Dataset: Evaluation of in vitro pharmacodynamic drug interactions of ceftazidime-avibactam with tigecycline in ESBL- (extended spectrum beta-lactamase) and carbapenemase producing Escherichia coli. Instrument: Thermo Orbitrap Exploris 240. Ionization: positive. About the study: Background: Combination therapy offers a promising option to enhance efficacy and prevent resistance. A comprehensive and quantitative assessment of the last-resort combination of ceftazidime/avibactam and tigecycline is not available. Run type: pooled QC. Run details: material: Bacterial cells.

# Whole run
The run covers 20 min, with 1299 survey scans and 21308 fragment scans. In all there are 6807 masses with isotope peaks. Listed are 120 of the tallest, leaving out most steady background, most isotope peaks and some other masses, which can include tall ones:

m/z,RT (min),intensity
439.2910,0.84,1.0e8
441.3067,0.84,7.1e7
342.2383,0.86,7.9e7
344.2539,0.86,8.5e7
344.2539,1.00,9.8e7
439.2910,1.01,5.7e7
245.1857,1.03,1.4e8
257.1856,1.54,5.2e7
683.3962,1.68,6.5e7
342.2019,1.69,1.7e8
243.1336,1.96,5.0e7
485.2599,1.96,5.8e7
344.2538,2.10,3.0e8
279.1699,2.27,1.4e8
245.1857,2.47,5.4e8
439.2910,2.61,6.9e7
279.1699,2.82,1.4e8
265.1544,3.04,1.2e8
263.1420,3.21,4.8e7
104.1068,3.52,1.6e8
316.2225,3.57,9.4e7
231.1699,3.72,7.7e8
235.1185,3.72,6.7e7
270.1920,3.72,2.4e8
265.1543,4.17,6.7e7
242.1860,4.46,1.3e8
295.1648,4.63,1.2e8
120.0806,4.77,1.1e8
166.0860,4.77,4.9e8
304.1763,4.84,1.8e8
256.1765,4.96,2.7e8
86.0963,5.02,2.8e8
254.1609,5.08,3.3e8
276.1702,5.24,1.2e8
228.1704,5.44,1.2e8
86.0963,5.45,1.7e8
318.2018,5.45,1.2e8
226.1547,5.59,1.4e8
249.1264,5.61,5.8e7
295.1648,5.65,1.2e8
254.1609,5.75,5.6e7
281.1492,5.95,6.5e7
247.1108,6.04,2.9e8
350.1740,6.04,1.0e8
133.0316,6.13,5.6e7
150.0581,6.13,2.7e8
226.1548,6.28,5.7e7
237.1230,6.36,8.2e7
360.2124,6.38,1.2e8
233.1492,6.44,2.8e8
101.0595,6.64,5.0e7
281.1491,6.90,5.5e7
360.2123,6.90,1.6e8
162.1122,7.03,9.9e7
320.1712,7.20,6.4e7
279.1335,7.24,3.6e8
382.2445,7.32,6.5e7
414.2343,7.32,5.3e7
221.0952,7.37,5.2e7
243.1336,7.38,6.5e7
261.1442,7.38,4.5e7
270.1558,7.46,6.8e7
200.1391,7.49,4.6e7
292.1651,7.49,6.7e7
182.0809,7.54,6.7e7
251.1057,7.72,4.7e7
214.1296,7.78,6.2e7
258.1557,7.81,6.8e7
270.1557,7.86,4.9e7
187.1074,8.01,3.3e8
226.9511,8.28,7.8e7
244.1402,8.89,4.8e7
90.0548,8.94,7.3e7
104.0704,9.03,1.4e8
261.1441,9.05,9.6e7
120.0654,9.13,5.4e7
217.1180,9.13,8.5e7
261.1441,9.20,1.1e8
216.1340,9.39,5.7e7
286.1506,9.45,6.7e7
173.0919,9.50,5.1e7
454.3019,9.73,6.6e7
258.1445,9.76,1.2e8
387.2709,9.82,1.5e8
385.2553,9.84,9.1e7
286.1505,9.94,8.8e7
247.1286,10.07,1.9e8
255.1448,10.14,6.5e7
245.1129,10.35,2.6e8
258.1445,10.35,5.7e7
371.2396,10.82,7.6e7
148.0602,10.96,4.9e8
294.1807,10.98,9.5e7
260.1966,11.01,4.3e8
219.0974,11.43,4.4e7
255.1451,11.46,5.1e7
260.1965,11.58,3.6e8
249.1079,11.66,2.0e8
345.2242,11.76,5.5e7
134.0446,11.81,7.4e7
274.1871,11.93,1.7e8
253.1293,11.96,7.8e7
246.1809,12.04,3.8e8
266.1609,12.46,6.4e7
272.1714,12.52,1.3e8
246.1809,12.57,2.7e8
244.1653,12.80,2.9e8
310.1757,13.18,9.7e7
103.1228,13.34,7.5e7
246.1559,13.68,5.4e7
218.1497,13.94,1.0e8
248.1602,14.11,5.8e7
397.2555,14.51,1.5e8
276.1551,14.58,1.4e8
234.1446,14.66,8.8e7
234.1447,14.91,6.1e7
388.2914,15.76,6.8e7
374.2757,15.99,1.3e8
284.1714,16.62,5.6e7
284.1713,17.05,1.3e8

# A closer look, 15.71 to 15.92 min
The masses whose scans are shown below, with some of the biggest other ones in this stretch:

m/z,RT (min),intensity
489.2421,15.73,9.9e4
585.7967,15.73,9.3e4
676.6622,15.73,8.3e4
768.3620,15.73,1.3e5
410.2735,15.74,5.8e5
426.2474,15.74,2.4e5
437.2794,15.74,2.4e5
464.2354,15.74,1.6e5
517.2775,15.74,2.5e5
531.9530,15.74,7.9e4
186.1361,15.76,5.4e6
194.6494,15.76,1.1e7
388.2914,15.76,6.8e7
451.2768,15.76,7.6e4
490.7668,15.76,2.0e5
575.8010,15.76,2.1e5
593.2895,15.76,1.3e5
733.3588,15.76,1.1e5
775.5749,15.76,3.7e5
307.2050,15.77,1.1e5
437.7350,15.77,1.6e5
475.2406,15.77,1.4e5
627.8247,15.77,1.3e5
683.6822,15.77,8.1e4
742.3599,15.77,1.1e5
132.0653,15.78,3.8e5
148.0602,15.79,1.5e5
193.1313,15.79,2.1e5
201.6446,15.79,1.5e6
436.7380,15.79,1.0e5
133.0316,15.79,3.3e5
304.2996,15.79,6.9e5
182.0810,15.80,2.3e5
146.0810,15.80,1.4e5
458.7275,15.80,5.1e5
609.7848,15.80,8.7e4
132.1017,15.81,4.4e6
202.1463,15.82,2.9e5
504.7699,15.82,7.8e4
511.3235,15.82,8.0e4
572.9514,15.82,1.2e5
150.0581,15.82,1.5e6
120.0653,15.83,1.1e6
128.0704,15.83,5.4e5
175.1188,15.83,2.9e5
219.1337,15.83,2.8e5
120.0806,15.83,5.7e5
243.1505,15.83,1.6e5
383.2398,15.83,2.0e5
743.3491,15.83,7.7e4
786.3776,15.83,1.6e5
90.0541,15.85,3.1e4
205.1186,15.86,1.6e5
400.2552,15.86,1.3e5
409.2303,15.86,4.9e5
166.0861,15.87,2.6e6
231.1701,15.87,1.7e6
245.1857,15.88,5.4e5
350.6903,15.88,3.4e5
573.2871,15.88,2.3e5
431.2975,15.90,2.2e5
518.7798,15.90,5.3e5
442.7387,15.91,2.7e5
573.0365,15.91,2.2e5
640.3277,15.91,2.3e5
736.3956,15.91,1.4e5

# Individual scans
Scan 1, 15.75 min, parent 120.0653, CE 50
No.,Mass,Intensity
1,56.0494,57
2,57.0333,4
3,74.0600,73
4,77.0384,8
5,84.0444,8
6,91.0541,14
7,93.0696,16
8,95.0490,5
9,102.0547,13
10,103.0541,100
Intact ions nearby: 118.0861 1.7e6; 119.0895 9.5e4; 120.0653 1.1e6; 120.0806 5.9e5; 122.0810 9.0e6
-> Composition C4H10NO3+; not identified further. Likely class: Carboxylic acids and derivatives.
Peaks: 56.0494 C3H6N+ (CH2O2 + H2O lost); 57.0333 C3H5O+ (CH5NO2 lost); 74.0600 C3H8NO+ (CH2O2 lost); 84.0444 C4H6NO+ (2 H2O lost); 102.0547 C4H8NO2+ (H2O lost)

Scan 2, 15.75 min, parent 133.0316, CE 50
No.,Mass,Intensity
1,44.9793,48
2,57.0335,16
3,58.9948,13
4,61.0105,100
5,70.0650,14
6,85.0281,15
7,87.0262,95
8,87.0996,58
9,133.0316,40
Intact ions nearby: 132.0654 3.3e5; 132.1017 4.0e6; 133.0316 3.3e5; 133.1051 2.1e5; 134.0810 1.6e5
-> Losses from the precursor: CH2O2 to 87.0262, CH4S to 85.0281. Small ions: 85.0281 C4H5O2+, 57.0335 C3H5O+. Formula: undetermined. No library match.

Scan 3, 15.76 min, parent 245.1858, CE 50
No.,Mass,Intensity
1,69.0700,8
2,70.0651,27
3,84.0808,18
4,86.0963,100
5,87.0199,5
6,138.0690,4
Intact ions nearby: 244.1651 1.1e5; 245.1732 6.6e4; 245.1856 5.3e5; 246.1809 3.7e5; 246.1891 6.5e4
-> [M+H]+ of C12H24N2O3; a weak lead is H-Leu-Ile-OH, CCC(C)C(NC(=O)C(N)CC(C)C)C(=O)O or something close to it. Likely class: Carboxylic acids and derivatives.
Peaks: 69.0700 C5H9+; 70.0651 C4H8N+; 84.0808 C5H10N+; 86.0963 C5H12N+

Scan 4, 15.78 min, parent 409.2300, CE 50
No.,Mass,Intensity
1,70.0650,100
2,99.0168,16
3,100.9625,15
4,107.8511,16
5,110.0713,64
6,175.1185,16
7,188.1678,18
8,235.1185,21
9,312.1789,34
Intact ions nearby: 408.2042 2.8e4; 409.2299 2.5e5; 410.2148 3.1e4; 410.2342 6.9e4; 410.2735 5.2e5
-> Likely formula C17H28N8O4 ([M+H]+, ion C17H29N8O4+).
Peaks: 70.0650 C4H8N+; 110.0713 C5H8N3+; 175.1185 C6H15N4O2+; 235.1185 C11H15N4O2+; 312.1789 C14H24N4O4+•
Structure candidates for C17H28N8O4 [M+H]+, most likely first: NC(N)=NCCCC(NC(=O)C(Cc1cnc[nH]1)NC(=O)C1CCCN1)C(=O)O 16%; NC(N)=NCCCC(N)C(=O)NC(Cc1cnc[nH]1)C(=O)N1CCCC1C(=O)O 8%; none of these 76%

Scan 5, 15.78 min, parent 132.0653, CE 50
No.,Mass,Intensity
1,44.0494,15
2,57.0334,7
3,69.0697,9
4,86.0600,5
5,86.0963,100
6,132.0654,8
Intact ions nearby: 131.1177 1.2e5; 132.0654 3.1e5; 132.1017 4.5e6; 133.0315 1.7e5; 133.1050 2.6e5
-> Composition C5H10NO3+; not identified further. Much of the strong signal is not assigned to this ion. The spectrum may be mixed.

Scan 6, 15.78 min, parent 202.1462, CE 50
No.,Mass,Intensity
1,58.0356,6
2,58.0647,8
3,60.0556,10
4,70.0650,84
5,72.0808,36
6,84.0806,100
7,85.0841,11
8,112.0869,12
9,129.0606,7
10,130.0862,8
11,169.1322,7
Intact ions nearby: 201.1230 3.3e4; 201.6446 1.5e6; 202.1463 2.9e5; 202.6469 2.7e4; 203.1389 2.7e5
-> Formula: undetermined. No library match.

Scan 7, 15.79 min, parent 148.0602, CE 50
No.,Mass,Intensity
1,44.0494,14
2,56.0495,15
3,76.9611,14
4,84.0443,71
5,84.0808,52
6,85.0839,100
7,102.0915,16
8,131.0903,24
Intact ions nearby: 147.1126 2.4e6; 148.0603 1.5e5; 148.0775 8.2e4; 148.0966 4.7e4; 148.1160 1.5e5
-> Composition C5H10NO4+; not identified further. May be an in-source fragment. Much of the strong signal is not assigned to this ion. The spectrum may be mixed.

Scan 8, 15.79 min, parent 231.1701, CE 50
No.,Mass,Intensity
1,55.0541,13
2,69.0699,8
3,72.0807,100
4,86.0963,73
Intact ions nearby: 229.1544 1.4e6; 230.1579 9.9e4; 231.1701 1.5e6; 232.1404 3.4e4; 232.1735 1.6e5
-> [M+H]+ of C11H22N2O3; a weak lead is ValylIsoleucine, CCC(C)C(NC(=O)C(N)C(C)C)C(=O)O or something close to it. Likely class: Carboxylic acids and derivatives.
Peaks: 55.0541 C4H7+; 69.0699 C5H9+; 72.0807 C4H10N+; 86.0963 C5H12N+

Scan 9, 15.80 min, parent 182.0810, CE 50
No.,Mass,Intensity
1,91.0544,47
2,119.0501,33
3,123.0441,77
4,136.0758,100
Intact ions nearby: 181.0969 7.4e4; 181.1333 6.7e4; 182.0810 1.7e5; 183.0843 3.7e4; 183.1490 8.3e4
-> [M+H]+ of C9H11NO3; a weak lead is Tyrosine, NC(Cc1ccc(O)cc1)C(=O)O or something close to it.
Peaks: 91.0544 C7H7+ (C2H5NO3 lost); 123.0441 C7H7O2+ (C2H5NO lost); 136.0758 C8H10NO+ (CH2O2 lost)
Structure candidates for C9H11NO3 [M+H]+, most likely first: Tyrosine, NC(Cc1ccc(O)cc1)C(=O)O 42%; o-Tyrosine, NC(Cc1ccccc1O)C(=O)O 6%; 3-Hydroxyphenylalanine, NC(Cc1cccc(O)c1)C(=O)O 5%; none of these 47%

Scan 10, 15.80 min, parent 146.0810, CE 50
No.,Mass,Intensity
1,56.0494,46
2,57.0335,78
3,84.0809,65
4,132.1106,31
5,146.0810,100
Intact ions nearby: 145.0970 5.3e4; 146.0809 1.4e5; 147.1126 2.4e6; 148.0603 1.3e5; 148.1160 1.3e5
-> Likely formula C6H11NO3 ([M+H]+, ion C6H12NO3+).
Peaks: 56.0494 C3H6N+ (C3H6O3 lost); 57.0335 C3H5O+ (C3H7NO2 lost); 84.0809 C5H10N+ (CH2O3 lost); 146.0810 C6H12NO3+ precursor

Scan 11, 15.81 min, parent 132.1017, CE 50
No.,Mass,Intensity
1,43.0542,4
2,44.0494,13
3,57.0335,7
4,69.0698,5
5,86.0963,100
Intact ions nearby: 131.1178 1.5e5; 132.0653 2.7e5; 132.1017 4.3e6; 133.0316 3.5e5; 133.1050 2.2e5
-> Level 3: C6H13NO2 | [M+H]+ | Leucine or isomer | CC(C)CC(N)C(=O)O The spectrum does not separate it from Norleucine (CCCCC(N)C(=O)O). (Organic acids and derivatives > Carboxylic acids and derivatives).
Peaks: 43.0542 C3H7+ (C3H7NO2 lost); 44.0494 C2H6N+ (C4H8O2 lost); 69.0698 C5H9+ (CH5NO2 lost); 86.0963 C5H12N+ (CH2O2 lost)

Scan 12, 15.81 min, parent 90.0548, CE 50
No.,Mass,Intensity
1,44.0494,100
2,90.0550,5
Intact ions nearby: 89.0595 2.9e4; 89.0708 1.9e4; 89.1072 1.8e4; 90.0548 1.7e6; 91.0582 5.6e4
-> Likely formula C3H7NO2 ([M+H]+, ion C3H8NO2+).
Peaks: 44.0494 C2H6N+ (CH2O2 lost); 90.0550 C3H8NO2+ precursor
Structure candidates for C3H7NO2 [M+H]+, most likely first: Alanine, CC(N)C(=O)O 34%; Sarcosine, CNCC(=O)O 3%; beta-Alanine, NCCC(=O)O 3%; none of these 60%

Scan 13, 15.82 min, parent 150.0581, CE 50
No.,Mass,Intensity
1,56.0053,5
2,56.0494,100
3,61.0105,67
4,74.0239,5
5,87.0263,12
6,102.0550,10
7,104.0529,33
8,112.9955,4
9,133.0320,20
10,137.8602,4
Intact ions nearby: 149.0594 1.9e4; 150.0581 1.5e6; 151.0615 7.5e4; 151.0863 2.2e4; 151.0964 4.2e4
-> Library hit: Methionine; C5H11NO2S; [M+H]+; CSCCC(N)C(=O)O. Stereochemistry is not determined. Compound class: Carboxylic acids and derivatives.
Peaks: 56.0494 C3H6N+ (C2H6O2S lost); 61.0105 C2H5S+ (C3H7NO2 lost); 74.0239 C2H4NO2+ (C3H8S lost); 87.0263 C4H7S+ (CH5NO2 lost); 102.0550 C4H8NO2+ (CH4S lost); 104.0529 C4H10NS+ (CH2O2 lost); 133.0320 C5H9O2S+ (NH3 lost)

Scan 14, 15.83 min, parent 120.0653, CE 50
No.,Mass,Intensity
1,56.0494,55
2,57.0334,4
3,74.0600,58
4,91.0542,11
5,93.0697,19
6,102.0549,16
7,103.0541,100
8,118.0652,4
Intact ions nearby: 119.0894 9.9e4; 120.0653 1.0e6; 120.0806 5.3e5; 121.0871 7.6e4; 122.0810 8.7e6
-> Composition C4H10NO3+; not identified further.

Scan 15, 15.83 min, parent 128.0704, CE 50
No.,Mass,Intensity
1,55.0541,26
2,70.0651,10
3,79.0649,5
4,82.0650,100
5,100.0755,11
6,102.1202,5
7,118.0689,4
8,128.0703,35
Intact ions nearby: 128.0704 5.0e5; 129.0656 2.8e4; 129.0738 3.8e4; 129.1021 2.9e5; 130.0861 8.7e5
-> Composition C6H10NO2+; not identified further.
Peaks: 55.0541 C4H7+ (C2H3NO2 lost); 70.0651 C4H8N+ (C2H2O2 lost); 82.0650 C5H8N+ (CH2O2 lost); 100.0755 C5H10NO+ (CO lost); 128.0703 C6H10NO2+ precursor

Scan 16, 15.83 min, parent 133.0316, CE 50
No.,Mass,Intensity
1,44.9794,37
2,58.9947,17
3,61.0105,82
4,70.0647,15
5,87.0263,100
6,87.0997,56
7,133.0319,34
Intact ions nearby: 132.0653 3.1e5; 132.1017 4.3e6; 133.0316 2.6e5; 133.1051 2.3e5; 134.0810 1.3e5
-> Losses from the precursor: CH2O2 to 87.0263. Formula: undetermined. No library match. The spectrum may be mixed.

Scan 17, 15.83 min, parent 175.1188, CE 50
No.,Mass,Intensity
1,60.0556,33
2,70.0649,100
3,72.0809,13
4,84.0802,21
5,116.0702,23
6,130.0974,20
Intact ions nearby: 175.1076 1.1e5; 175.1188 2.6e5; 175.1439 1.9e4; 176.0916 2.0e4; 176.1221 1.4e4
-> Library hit: Arginine; C6H14N4O2; [M+H]+; N=C(N)NCCCC(N)C(=O)O. Compound class: Organic acids and derivatives / Carboxylic acids and derivatives.
Peaks: 70.0649 C4H8N+; 72.0809 C4H10N+; 116.0702 C5H10NO2+ (CH5N3 lost); 130.0974 C5H12N3O+ (CH3NO lost)

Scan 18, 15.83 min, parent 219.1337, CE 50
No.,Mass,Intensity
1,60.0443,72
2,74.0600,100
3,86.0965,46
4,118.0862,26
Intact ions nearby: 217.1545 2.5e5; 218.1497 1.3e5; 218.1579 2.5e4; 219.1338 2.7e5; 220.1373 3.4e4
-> Likely formula C9H18N2O4 ([M+H]+, ion C9H19N2O4+). Likely class: Carboxylic acids and derivatives.
Peaks: 60.0443 C2H6NO+; 74.0600 C3H8NO+; 86.0965 C5H12N+; 118.0862 C5H12NO2+

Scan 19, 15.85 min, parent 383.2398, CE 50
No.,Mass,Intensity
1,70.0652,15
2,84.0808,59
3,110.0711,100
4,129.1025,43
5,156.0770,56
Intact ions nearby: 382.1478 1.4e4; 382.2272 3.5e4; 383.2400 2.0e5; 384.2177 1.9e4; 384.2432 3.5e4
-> [M+H]+ of C17H30N6O4; a weak lead is CC(C)C(NC(=O)C(N)CCCCN)C(=O)NC(Cc1cnc[nH]1)C(=O)O or something close to it. Likely class: Polypeptides.
Peaks: 70.0652 C4H8N+; 84.0808 C5H10N+; 110.0711 C5H8N3+; 129.1025 C6H13N2O+; 156.0770 C6H10N3O2+

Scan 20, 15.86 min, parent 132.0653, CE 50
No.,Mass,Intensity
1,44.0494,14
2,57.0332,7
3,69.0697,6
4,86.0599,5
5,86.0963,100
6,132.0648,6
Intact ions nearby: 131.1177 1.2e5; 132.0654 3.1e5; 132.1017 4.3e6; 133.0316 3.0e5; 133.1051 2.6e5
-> Composition C5H10NO3+; not identified further. Much of the strong signal is not assigned to this ion. The spectrum may be mixed.

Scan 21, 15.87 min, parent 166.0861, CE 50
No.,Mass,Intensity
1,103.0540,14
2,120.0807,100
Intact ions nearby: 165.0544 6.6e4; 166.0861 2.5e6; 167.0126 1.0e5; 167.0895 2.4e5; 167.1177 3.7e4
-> [M+H]+ of Phenylalanine (C9H11NO2); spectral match. c1ccc(CC(N)C(=O)O)cc1 Isomers are not excluded. Compound class: Organic acids and derivatives / Carboxylic acids and derivatives.
Peaks: 103.0540 C8H7+ (CH5NO2 lost); 120.0807 C8H10N+ (CH2O2 lost)

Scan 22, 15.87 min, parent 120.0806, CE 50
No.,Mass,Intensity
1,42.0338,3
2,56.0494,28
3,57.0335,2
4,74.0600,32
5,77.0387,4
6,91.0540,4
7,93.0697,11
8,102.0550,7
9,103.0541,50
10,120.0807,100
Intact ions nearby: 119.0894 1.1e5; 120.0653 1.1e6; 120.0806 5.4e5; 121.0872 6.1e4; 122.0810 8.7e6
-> Composition C8H10N+; not identified further. May be an in-source fragment.
Peaks: 42.0338 C2H4N+ (C6H6 lost); 56.0494 C3H6N+ (C5H4 lost); 77.0387 C6H5+ (C2H5N lost); 91.0540 C7H7+ (CH3N lost); 93.0697 C7H9+ (HCN lost); 103.0541 C8H7+ (NH3 lost); 120.0807 C8H10N+ precursor

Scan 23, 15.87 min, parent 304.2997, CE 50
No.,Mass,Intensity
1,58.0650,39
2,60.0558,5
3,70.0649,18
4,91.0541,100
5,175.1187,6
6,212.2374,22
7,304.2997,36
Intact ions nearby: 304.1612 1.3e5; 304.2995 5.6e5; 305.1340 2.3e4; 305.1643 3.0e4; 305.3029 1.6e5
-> Composition C21H38N+; not identified further. Likely class: Benzene and substituted derivatives.
Peaks: 58.0650 C3H8N+; 70.0649 C4H8N+; 91.0541 C7H7+; 212.2374 C14H30N+ (C7H8 lost); 304.2997 C21H38N+ precursor

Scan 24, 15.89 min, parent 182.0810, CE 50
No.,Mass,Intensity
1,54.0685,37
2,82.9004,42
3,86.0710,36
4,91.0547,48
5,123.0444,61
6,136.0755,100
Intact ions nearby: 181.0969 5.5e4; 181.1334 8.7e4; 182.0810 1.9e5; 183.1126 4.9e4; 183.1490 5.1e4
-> Likely formula C9H11NO3 ([M+H]+, ion C9H12NO3+).
Peaks: 91.0547 C7H7+ (C2H5NO3 lost); 123.0444 C7H7O2+ (C2H5NO lost); 136.0755 C8H10NO+ (CH2O2 lost)
Structure candidates for C9H11NO3 [M+H]+, most likely first: 3-Hydroxyphenylalanine, NC(Cc1cccc(O)c1)C(=O)O 34%; Tyrosine, NC(Cc1ccc(O)cc1)C(=O)O 4%; none of these 62%

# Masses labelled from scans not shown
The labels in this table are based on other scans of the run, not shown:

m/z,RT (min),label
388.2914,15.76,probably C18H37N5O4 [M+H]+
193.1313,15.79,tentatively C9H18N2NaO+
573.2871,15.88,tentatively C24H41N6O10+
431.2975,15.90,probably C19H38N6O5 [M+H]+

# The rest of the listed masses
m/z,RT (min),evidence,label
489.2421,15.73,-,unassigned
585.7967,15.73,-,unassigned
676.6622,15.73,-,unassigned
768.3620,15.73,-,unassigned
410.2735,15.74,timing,probably [M+Na]+ of the molecule that gives 388.2914 (C18H37N5O4)
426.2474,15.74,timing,probably [M+K]+ of the molecule that gives 388.2914 (C18H37N5O4)
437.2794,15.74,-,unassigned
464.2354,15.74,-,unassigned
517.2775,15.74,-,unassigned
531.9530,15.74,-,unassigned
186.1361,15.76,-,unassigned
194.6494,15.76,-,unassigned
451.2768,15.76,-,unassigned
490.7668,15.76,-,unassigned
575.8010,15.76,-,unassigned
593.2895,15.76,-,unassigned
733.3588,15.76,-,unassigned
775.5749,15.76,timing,probably [2M+H]+ of the molecule that gives 388.2914 (C18H37N5O4)
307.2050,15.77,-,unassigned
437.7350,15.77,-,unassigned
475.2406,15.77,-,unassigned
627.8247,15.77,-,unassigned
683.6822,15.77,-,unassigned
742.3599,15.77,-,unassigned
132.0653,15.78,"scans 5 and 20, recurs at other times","probably C5H10NO3+ (the spectrum may be mixed) (perhaps background, or a peak's tail)"
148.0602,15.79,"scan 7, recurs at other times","probably C5H10NO4+ (the spectrum may be mixed) (perhaps background, or a peak's tail)"
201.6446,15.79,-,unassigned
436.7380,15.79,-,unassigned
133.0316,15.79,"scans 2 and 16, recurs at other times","unassigned (perhaps background, or a peak's tail)"
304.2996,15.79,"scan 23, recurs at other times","C21H38N+ (perhaps background, or a peak's tail)"
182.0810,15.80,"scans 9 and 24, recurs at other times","tentatively Tyrosine or an isomer, C9H11NO3 [M+H]+ (perhaps background, or a peak's tail)"
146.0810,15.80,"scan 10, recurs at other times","probably C6H11NO3 [M+H]+ (perhaps background, or a peak's tail)"
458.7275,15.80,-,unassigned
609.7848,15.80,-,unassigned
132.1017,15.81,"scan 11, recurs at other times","tentatively Leucine or an isomer, C6H13NO2 [M+H]+ (perhaps background, or a peak's tail)"
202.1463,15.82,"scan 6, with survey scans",probably an isotope peak of 201.6446
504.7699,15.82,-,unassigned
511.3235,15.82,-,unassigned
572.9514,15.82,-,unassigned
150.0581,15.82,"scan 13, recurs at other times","putatively Methionine, C5H11NO2S [M+H]+ (perhaps background, or a peak's tail)"
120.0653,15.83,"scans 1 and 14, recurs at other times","C4H10NO3+ (perhaps background, or a peak's tail)"
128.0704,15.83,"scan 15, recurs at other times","C6H10NO2+ (perhaps background, or a peak's tail)"
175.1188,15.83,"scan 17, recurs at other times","putatively Arginine, C6H14N4O2 [M+H]+ (perhaps background, or a peak's tail)"
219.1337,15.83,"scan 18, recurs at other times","probably C9H18N2O4 [M+H]+ (perhaps background, or a peak's tail)"
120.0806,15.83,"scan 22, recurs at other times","C8H10N+ (perhaps background, or a peak's tail)"
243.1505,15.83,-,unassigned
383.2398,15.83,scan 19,"tentatively CC(C)C(NC(=O)C(N)CCCCN)C(=O)NC(Cc1cnc[nH]1)C(=O)O or an isomer, C17H30N6O4 [M+H]+"
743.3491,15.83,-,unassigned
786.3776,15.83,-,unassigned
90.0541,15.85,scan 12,probably C3H7NO2 [M+H]+
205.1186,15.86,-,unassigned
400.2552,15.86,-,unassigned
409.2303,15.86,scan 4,probably C17H28N8O4 [M+H]+
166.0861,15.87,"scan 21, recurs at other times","putatively Phenylalanine, C9H11NO2 [M+H]+ (perhaps background, or a peak's tail)"
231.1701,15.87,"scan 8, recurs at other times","tentatively ValylIsoleucine or an isomer, C11H22N2O3 [M+H]+ (perhaps background, or a peak's tail)"
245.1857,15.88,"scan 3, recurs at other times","tentatively H-Leu-Ile-OH or an isomer, C12H24N2O3 [M+H]+ (perhaps background, or a peak's tail)"
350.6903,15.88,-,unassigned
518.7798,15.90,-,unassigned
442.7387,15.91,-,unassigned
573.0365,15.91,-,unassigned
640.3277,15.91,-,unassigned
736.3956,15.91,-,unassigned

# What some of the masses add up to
- At 15.76 min, 4 masses probably come from one molecule, C18H37N5O4: 388.2914 [M+H]+, 410.2735 [M+Na]+, 426.2474 [M+K]+ and 775.5749 [2M+H]+.